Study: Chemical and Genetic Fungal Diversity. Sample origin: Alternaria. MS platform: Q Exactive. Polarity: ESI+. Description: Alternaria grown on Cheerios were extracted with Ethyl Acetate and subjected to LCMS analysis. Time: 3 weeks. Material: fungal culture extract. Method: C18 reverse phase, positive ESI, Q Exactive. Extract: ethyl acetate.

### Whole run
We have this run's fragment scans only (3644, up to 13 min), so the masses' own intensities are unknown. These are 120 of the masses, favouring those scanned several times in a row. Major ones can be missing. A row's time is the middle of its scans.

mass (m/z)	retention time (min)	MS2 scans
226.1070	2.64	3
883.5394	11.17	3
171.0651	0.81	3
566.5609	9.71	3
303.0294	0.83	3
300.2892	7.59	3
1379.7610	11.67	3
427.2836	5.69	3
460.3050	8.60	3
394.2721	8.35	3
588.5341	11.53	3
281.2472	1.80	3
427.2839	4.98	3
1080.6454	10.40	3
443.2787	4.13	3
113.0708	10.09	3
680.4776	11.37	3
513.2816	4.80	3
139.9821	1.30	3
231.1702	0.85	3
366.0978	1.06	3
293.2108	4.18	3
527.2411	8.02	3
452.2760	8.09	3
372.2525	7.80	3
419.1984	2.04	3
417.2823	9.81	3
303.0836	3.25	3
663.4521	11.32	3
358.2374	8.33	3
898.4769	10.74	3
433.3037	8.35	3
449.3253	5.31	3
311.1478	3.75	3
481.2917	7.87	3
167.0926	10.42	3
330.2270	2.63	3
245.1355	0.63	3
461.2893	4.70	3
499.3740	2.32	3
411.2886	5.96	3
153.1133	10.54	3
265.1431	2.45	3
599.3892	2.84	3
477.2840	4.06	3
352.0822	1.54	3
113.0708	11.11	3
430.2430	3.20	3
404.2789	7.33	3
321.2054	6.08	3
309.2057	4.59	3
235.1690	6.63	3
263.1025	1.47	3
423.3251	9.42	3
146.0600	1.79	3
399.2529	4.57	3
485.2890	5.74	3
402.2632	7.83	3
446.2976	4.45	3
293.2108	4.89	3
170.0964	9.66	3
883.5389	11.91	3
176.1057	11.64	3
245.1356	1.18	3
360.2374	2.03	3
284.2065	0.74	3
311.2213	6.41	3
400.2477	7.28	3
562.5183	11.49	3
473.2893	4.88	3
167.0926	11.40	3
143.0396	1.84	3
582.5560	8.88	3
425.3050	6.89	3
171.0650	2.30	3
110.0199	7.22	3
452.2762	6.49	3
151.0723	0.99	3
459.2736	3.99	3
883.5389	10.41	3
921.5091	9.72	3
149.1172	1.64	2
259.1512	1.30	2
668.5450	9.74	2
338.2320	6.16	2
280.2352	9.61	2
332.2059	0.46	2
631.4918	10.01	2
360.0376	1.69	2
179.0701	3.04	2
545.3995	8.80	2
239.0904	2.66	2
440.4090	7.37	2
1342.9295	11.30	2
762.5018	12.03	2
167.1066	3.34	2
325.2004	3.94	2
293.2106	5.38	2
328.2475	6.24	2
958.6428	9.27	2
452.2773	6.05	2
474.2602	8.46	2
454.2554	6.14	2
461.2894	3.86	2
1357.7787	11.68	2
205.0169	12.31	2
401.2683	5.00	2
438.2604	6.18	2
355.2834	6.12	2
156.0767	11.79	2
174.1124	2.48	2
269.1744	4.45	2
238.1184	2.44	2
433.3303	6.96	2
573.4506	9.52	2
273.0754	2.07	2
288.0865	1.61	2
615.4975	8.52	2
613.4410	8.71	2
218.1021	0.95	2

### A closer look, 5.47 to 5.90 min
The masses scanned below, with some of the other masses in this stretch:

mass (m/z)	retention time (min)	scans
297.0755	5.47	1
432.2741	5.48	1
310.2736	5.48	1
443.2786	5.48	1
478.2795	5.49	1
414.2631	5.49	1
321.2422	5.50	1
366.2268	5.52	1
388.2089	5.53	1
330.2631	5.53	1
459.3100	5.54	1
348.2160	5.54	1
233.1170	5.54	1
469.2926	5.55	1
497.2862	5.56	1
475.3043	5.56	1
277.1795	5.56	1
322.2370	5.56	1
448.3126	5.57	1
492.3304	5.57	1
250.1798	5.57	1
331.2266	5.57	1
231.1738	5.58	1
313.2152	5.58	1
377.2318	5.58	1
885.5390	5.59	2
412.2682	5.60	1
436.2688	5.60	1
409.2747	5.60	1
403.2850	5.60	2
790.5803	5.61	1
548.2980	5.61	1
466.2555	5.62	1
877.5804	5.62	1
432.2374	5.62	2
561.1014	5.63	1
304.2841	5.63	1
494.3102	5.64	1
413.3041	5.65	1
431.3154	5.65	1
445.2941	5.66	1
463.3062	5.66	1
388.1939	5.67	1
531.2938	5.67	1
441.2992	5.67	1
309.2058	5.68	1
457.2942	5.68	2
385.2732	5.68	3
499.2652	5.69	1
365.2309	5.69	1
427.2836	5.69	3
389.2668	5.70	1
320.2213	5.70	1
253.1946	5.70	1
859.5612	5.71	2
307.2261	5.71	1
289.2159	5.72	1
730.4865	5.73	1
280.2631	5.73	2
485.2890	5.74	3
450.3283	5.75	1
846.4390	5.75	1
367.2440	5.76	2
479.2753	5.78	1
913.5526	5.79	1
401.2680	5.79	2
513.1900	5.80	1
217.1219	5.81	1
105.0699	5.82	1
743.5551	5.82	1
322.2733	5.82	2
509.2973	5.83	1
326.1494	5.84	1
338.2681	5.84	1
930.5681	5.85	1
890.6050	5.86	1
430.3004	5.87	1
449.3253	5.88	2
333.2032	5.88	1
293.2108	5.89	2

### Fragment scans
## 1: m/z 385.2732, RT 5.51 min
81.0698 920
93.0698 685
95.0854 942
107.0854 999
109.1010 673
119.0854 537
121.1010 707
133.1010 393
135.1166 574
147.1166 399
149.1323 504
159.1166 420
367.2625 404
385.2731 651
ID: Composition C25H37O3+; not identified further.

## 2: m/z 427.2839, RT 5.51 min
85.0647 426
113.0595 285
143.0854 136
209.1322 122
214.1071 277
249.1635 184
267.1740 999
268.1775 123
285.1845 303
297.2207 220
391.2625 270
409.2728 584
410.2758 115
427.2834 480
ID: Fragments: 409.2728 C27H37O3+, 285.1845 C19H25O2+, 267.1740 C19H23O+, 85.0647 C5H9O+. Composition C27H39O4+; not identified further. Likely class: Steroids and steroid derivatives.

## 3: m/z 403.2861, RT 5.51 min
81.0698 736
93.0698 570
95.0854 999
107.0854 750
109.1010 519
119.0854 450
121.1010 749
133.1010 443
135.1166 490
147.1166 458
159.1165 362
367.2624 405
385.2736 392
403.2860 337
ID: Fragments with one fitting formula: 109.1010 C8H13+, 107.0854 C8H11+, 95.0854 C7H11+, 93.0698 C7H9+, 81.0698 C6H9+. Ranked ion formulas (unconfirmed): C22H43O4S+, score 0.15.

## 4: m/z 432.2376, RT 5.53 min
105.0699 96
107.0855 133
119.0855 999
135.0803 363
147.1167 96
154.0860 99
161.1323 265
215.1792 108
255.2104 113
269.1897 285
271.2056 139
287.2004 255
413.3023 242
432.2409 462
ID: Peaks explained: 135.0803 C9H11O+, 119.0855 C9H11+. Best ion formula, uncertain: C24H34NO6+.

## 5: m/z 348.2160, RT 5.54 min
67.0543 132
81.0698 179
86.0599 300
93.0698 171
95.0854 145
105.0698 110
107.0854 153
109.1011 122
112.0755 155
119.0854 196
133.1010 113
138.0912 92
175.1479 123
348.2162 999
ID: Assigned product ions: 119.0854 C9H11+, 112.0755 C6H10NO+, 107.0854 C8H11+, 93.0698 C7H9+, 86.0599 C4H8NO+, 81.0698 C6H9+. Best ion formula, uncertain: C20H30NO4+.

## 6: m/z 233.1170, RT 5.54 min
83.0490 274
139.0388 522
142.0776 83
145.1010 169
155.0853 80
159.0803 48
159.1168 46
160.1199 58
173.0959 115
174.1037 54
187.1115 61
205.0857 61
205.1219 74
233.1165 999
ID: Assigned product ions: 205.1219 C13H17O2+, 173.0959 C12H13O+, 155.0853 C12H11+, 145.1010 C11H13+, 139.0388 C7H7O3+, 83.0490 C5H7O+. Composition C14H17O3+; not identified further.

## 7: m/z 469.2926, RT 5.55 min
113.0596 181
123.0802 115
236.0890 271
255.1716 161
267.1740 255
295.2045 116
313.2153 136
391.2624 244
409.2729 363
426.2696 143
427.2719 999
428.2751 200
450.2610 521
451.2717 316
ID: Fragments with one fitting formula: 123.0802 C8H11O+, 113.0596 C6H9O2+.

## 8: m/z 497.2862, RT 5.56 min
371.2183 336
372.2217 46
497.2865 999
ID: C28H42NaO6+; most likely C28H42O6 as [M+Na]+. No structure assigned.

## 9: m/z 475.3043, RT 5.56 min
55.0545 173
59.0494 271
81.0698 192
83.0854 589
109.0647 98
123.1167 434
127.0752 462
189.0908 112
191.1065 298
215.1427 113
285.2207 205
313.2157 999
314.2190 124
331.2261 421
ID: Comes out with scan 8, and together they fit one molecule, C28H42O6, as [M+Na]+ there and [M+H]+ here. That would make the ion C28H43O6+.

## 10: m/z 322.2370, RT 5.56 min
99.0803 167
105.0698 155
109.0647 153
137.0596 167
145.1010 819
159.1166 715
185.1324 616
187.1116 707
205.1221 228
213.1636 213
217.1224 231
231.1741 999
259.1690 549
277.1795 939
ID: Losses from the precursor: C2H7N to 277.1795, C3H9NO2 to 231.1741. Fragment formulas: 277.1795 C17H25O3+, 231.1741 C16H23O+, 159.1166 C12H15+, 145.1010 C11H13+. Best ion formula, uncertain: C19H32NO3+.

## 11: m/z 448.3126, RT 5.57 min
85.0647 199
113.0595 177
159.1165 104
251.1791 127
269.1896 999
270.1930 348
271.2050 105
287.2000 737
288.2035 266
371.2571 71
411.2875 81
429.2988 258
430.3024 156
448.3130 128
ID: Losses from the precursor: H2O to 430.3024. Best ion formula, uncertain: C27H43O5+. What was isolated is the M+1 isotope of that ion.

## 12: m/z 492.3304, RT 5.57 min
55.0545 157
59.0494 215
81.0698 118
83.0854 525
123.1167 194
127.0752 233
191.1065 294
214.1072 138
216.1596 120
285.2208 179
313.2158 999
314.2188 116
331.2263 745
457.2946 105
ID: Comes out with scan 8, and the two masses fit one molecule, C28H42O6, as [M+Na]+ there and [M+NH4]+ here. So this ion is probably C28H46NO6+.

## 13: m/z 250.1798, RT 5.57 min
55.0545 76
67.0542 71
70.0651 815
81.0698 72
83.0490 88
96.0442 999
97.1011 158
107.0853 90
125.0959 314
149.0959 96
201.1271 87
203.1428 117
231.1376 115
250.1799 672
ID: C15H24NO2+; most likely C15H23NO2 as [M+H]+. No structure assigned.
Possible structures for C15H23NO2 [M+H]+ (probability): 1-(2,3-dihydro-1H-pyrrol-1-yl)-2-methyldec-8-ene-1,3-dione, CC=CCCCCC(=O)C(C)C(=O)N1C=CCC1: 0.51 | not listed: 0.49

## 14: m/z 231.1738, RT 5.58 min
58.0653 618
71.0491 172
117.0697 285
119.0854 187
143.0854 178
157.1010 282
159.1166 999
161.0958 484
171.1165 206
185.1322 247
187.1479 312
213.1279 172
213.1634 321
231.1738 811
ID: Fragment formulas: 161.0958 C11H13O+, 159.1166 C12H15+. Composition C16H23O+; not identified further.

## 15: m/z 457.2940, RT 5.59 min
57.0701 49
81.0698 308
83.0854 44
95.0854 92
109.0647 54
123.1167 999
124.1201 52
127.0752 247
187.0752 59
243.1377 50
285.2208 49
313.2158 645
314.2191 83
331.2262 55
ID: Assigned product ions: 313.2158 C21H29O2+, 123.1167 C9H15+. Best ion formula, uncertain: C28H41O5+.

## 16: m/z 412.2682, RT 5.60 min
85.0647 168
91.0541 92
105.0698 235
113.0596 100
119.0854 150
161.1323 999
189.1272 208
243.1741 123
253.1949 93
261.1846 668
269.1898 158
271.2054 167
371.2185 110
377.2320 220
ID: Losses from the precursor: H2O + NH3 to 377.2320. Best ion formula, uncertain: C22H38NO6+. A better scan would help confirm this.

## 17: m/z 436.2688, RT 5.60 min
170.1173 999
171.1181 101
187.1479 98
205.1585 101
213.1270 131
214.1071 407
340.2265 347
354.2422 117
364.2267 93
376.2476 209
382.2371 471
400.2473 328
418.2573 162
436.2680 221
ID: Assigned ions: 382.2371 C24H32NO3+, 214.1071 C10H16NO4+, 170.1173 C9H16NO2+. C24H38NO6+; most likely C24H37NO6 as [M+H]+. No structure assigned.

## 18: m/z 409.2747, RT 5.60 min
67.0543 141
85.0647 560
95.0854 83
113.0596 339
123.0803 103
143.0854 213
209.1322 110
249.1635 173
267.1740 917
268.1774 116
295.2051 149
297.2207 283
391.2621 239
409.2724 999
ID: Fragment formulas: 267.1740 C19H23O+, 85.0647 C5H9O+. Best ion formula, uncertain: C27H37O3+.

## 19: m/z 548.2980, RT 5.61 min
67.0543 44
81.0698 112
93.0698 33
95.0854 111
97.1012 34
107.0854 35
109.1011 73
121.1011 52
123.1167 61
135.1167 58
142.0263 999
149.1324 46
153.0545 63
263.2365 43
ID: Assigned product ions: 142.0263 C2H9NO4P+, 109.1011 C8H13+, 95.0854 C7H11+, 81.0698 C6H9+. [M+H]+ of C26H46NO9P; best candidate, uncertain: AKML D, CC1CCCC=CCCCCCCCCC(O)C(O)C2OC2C(OP(=O)(O)OCCN)CC=CC(=O)O1.
Possible structures for C26H46NO9P [M+H]+ (probability): AKML D, CC1CCCC=CCCCCCCCCC(O)C(O)C2OC2C(OP(=O)(O)OCCN)CC=CC(=O)O1: 0.67 | not listed: 0.33

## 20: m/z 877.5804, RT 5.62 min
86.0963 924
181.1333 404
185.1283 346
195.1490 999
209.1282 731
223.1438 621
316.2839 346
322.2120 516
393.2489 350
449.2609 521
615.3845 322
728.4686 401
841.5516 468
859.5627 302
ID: Fragments with one fitting formula: 86.0963 C5H12N+. Commonly read as 86.0963 (leucine or isoleucine immonium), though other structures fit.

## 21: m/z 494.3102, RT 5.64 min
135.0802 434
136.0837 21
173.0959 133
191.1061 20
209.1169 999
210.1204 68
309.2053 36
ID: Fragments: 209.1169 C12H17O3+, 135.0802 C9H11O+. Likely CCCCOCCOCC(O)COc1ccc(C(C)(C)c2ccc(OCC(O)CO)cc2)cc1 (C27H40O7, [M+NH4]+). Likely class: Benzene and substituted derivatives.
Possible structures for C27H40O7 [M+NH4]+ (probability): CCCCOCCOCC(O)COc1ccc(C(C)(C)c2ccc(OCC(O)CO)cc2)cc1: 0.78 | not listed: 0.22

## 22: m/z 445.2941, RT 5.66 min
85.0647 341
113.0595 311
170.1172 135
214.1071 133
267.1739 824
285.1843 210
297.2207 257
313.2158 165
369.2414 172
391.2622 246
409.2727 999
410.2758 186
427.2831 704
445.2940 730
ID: Fragment formulas: 427.2831 C27H39O4+, 409.2727 C27H37O3+, 267.1739 C19H23O+, 85.0647 C5H9O+. Composition C27H41O5+; not identified further.

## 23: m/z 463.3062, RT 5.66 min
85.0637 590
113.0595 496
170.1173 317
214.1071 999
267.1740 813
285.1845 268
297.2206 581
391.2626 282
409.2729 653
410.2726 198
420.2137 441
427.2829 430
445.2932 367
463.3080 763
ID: Fragments with one fitting formula: 170.1173 C9H16NO2+, 113.0595 C6H9O2+.

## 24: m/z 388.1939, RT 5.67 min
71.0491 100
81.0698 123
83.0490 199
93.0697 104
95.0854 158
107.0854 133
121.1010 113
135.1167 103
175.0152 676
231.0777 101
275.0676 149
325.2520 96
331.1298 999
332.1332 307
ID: Best ion formula, uncertain: C21H27N2O5+. What was isolated is the M+1 isotope of that ion.

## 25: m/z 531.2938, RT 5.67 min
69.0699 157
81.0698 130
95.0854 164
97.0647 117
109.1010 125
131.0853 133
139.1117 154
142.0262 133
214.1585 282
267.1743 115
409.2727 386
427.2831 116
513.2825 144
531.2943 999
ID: Losses from the precursor: H2O to 513.2825. Fragment formulas: 409.2727 C27H37O3+, 139.1117 C9H15O+, 95.0854 C7H11+, 69.0699 C5H9+. Best ion formula, uncertain: C30H43O8+.

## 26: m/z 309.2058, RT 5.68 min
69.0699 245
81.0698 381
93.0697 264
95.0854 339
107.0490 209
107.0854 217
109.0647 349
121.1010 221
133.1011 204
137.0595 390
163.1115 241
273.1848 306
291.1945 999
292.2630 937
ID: Losses from the precursor: H2O to 291.1945, 2 H2O to 273.1848. Assigned ions: 291.1945 C18H27O3+, 137.0595 C8H9O2+, 109.0647 C7H9O+, 81.0698 C6H9+. Tentatively the lipid FA 18:4;O2 (C18H28O4, [M+H]+).

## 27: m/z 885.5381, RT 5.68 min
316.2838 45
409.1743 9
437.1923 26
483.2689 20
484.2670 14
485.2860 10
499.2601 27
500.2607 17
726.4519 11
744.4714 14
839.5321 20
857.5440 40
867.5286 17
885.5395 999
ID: Losses from the precursor: H2O to 867.5286, CO to 857.5440, CH2O2 to 839.5321.

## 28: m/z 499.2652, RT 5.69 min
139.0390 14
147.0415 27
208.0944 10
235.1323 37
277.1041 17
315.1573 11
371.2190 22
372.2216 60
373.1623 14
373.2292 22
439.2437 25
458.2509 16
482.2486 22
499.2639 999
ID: Elutes with scan 21, and the two masses fit one molecule, C27H40O7, as [M+NH4]+ there and [M+Na]+ here. So this ion is probably C27H40NaO7+.

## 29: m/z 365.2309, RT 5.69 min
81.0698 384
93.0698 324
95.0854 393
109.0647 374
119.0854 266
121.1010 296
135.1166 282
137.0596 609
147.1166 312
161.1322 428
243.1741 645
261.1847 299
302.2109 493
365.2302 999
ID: C21H33O5+; most likely C21H32O5 as [M+H]+. No structure assigned. A better scan would help confirm this.

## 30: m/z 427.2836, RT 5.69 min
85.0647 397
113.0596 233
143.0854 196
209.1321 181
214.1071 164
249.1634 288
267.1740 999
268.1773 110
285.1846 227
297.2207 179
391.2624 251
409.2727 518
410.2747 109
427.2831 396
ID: Peaks explained: 409.2727 C27H37O3+, 391.2624 C27H35O2+, 267.1740 C19H23O+, 249.1634 C19H21+, 113.0596 C6H9O2+, 85.0647 C5H9O+. Composition C27H39O4+; not identified further.

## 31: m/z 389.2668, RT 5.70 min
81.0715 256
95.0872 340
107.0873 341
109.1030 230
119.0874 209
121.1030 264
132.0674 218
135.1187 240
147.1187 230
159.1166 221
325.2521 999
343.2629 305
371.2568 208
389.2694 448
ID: Losses from the precursor: H2O to 371.2568. Fragments with one fitting formula: 159.1166 C12H15+.

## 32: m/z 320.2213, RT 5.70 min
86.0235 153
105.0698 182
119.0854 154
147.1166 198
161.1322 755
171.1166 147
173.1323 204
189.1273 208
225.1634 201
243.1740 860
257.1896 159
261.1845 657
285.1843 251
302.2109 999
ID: Peaks explained: 302.2109 C19H28NO2+, 285.1843 C19H25O2+, 261.1845 C17H25O2+, 243.1740 C17H23O+, 189.1273 C13H17O+, 161.1322 C12H17+. Composition C19H30NO3+; not identified further.

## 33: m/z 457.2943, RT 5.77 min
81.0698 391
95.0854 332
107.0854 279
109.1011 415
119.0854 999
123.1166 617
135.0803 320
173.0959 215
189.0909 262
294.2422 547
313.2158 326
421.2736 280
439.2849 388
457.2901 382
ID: Fragment formulas: 439.2849 C28H39O4+, 123.1166 C9H15+, 119.0854 C9H11+, 109.1011 C8H13+, 95.0854 C7H11+, 81.0698 C6H9+. Composition C28H41O5+; not identified further.

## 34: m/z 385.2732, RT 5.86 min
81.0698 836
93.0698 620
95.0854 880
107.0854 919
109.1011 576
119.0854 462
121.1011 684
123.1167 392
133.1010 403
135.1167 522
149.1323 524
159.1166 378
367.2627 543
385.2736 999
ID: Fragment formulas: 107.0854 C8H11+, 95.0854 C7H11+, 81.0698 C6H9+. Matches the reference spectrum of terpestacin. Formula C25H38O4, ion [M+H-H2O]+, structure CC1=CCC2(C)C(=O)C(O)=C(C(C)CO)C2CC=C(C)C(O)CCC(C)=CCC1.

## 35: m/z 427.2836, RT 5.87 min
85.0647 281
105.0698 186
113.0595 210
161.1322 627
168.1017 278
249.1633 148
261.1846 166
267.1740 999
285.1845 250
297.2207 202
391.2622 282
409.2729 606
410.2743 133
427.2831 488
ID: Assigned ions: 267.1740 C19H23O+, 161.1322 C12H17+. Composition C27H39O4+; not identified further.

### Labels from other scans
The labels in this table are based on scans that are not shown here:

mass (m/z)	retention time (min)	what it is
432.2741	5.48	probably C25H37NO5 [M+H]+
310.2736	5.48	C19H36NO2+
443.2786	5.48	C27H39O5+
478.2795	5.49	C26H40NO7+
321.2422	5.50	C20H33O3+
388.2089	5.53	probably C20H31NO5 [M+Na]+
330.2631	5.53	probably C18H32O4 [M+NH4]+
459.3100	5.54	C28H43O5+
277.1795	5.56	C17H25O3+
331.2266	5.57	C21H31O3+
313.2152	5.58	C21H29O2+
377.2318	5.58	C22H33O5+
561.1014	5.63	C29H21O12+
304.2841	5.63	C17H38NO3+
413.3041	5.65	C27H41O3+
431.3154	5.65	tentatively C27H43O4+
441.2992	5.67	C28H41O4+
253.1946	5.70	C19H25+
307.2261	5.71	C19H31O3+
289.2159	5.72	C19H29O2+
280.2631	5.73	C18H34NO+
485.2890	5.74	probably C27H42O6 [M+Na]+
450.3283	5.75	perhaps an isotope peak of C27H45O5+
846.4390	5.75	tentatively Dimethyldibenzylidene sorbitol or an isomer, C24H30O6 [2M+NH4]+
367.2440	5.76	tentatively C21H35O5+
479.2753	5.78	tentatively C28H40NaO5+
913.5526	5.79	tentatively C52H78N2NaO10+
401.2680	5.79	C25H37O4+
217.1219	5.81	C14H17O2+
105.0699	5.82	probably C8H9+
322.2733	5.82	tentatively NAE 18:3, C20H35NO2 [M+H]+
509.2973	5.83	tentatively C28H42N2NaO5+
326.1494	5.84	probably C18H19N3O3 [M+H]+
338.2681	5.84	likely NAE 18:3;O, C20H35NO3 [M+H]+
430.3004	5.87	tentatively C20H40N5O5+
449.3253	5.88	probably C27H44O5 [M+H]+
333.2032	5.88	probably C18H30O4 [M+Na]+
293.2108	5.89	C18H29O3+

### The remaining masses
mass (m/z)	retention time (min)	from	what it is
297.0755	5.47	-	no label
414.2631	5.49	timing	probably [M+H-H2O]+ of the molecule that gives 432.2741 (C25H37NO5)
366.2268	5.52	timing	probably [M+H]+ of the molecule that gives 388.2089 (C20H31NO5)
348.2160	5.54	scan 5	tentatively C20H30NO4+
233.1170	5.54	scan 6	C14H17O3+
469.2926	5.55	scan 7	no label
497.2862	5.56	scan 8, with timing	probably [M+Na]+ of the molecule that gives 475.3043 (C28H42O6)
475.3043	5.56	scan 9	probably C28H42O6 [M+H]+
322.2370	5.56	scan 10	tentatively C19H32NO3+
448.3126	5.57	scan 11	perhaps an isotope peak of C27H43O5+
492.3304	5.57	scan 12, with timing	probably [M+NH4]+ of the molecule that gives 475.3043 (C28H42O6)
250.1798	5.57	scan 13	probably C15H23NO2 [M+H]+
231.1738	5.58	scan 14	C16H23O+
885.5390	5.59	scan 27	no label
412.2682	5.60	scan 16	tentatively C22H38NO6+
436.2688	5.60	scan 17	probably C24H37NO6 [M+H]+
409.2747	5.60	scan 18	tentatively C27H37O3+
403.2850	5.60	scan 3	no label
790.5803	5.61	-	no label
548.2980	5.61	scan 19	tentatively AKML D, C26H46NO9P [M+H]+
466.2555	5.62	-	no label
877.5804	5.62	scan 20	no label
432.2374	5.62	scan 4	tentatively C24H34NO6+
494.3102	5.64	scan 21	likely CCCCOCCOCC(O)COc1ccc(C(C)(C)c2ccc(OCC(O)CO)cc2)cc1, C27H40O7 [M+NH4]+, usually a lab contaminant
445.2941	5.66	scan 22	C27H41O5+
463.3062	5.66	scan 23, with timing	probably [M+H]+ of the molecule that gives 485.2890 (C27H42O6)
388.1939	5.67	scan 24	perhaps an isotope peak of C21H27N2O5+
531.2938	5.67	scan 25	tentatively C30H43O8+
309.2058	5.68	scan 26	tentatively FA 18:4;O2, C18H28O4 [M+H]+
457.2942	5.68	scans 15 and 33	tentatively C28H41O5+
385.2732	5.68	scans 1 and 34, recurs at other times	putatively terpestacin, C25H38O4 [M+H-H2O]+ (perhaps background, or a peak's tail)
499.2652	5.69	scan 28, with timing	probably [M+Na]+ of the molecule that gives 494.3102 (C27H40O7), usually a lab contaminant
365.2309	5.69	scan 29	probably C21H32O5 [M+H]+
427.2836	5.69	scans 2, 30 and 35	C27H39O4+
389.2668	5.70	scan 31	no label
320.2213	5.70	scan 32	C19H30NO3+
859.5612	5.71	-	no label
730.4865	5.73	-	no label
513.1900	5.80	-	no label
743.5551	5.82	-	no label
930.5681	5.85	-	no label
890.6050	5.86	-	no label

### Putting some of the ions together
- At 5.48 min, 2 masses probably come from one molecule, C25H37NO5: 432.2741 [M+H]+ and 414.2631 [M+H-H2O]+.
- At 5.53 min, 2 masses probably come from one molecule, C20H31NO5: 388.2089 [M+Na]+ and 366.2268 [M+H]+.
- At 5.56 min, 3 masses probably come from one molecule, C28H42O6: 475.3043 [M+H]+, 497.2862 [M+Na]+ and 492.3304 [M+NH4]+.
- At 5.64 min, 2 masses probably come from one molecule, likely CCCCOCCOCC(O)COc1ccc(C(C)(C)c2ccc(OCC(O)CO)cc2)cc1 (C27H40O7), usually a lab contaminant: 494.3102 [M+NH4]+ and 499.2652 [M+Na]+.
- At 5.74 min, 2 masses probably come from one molecule, C27H42O6: 485.2890 [M+Na]+ and 463.3062 [M+H]+.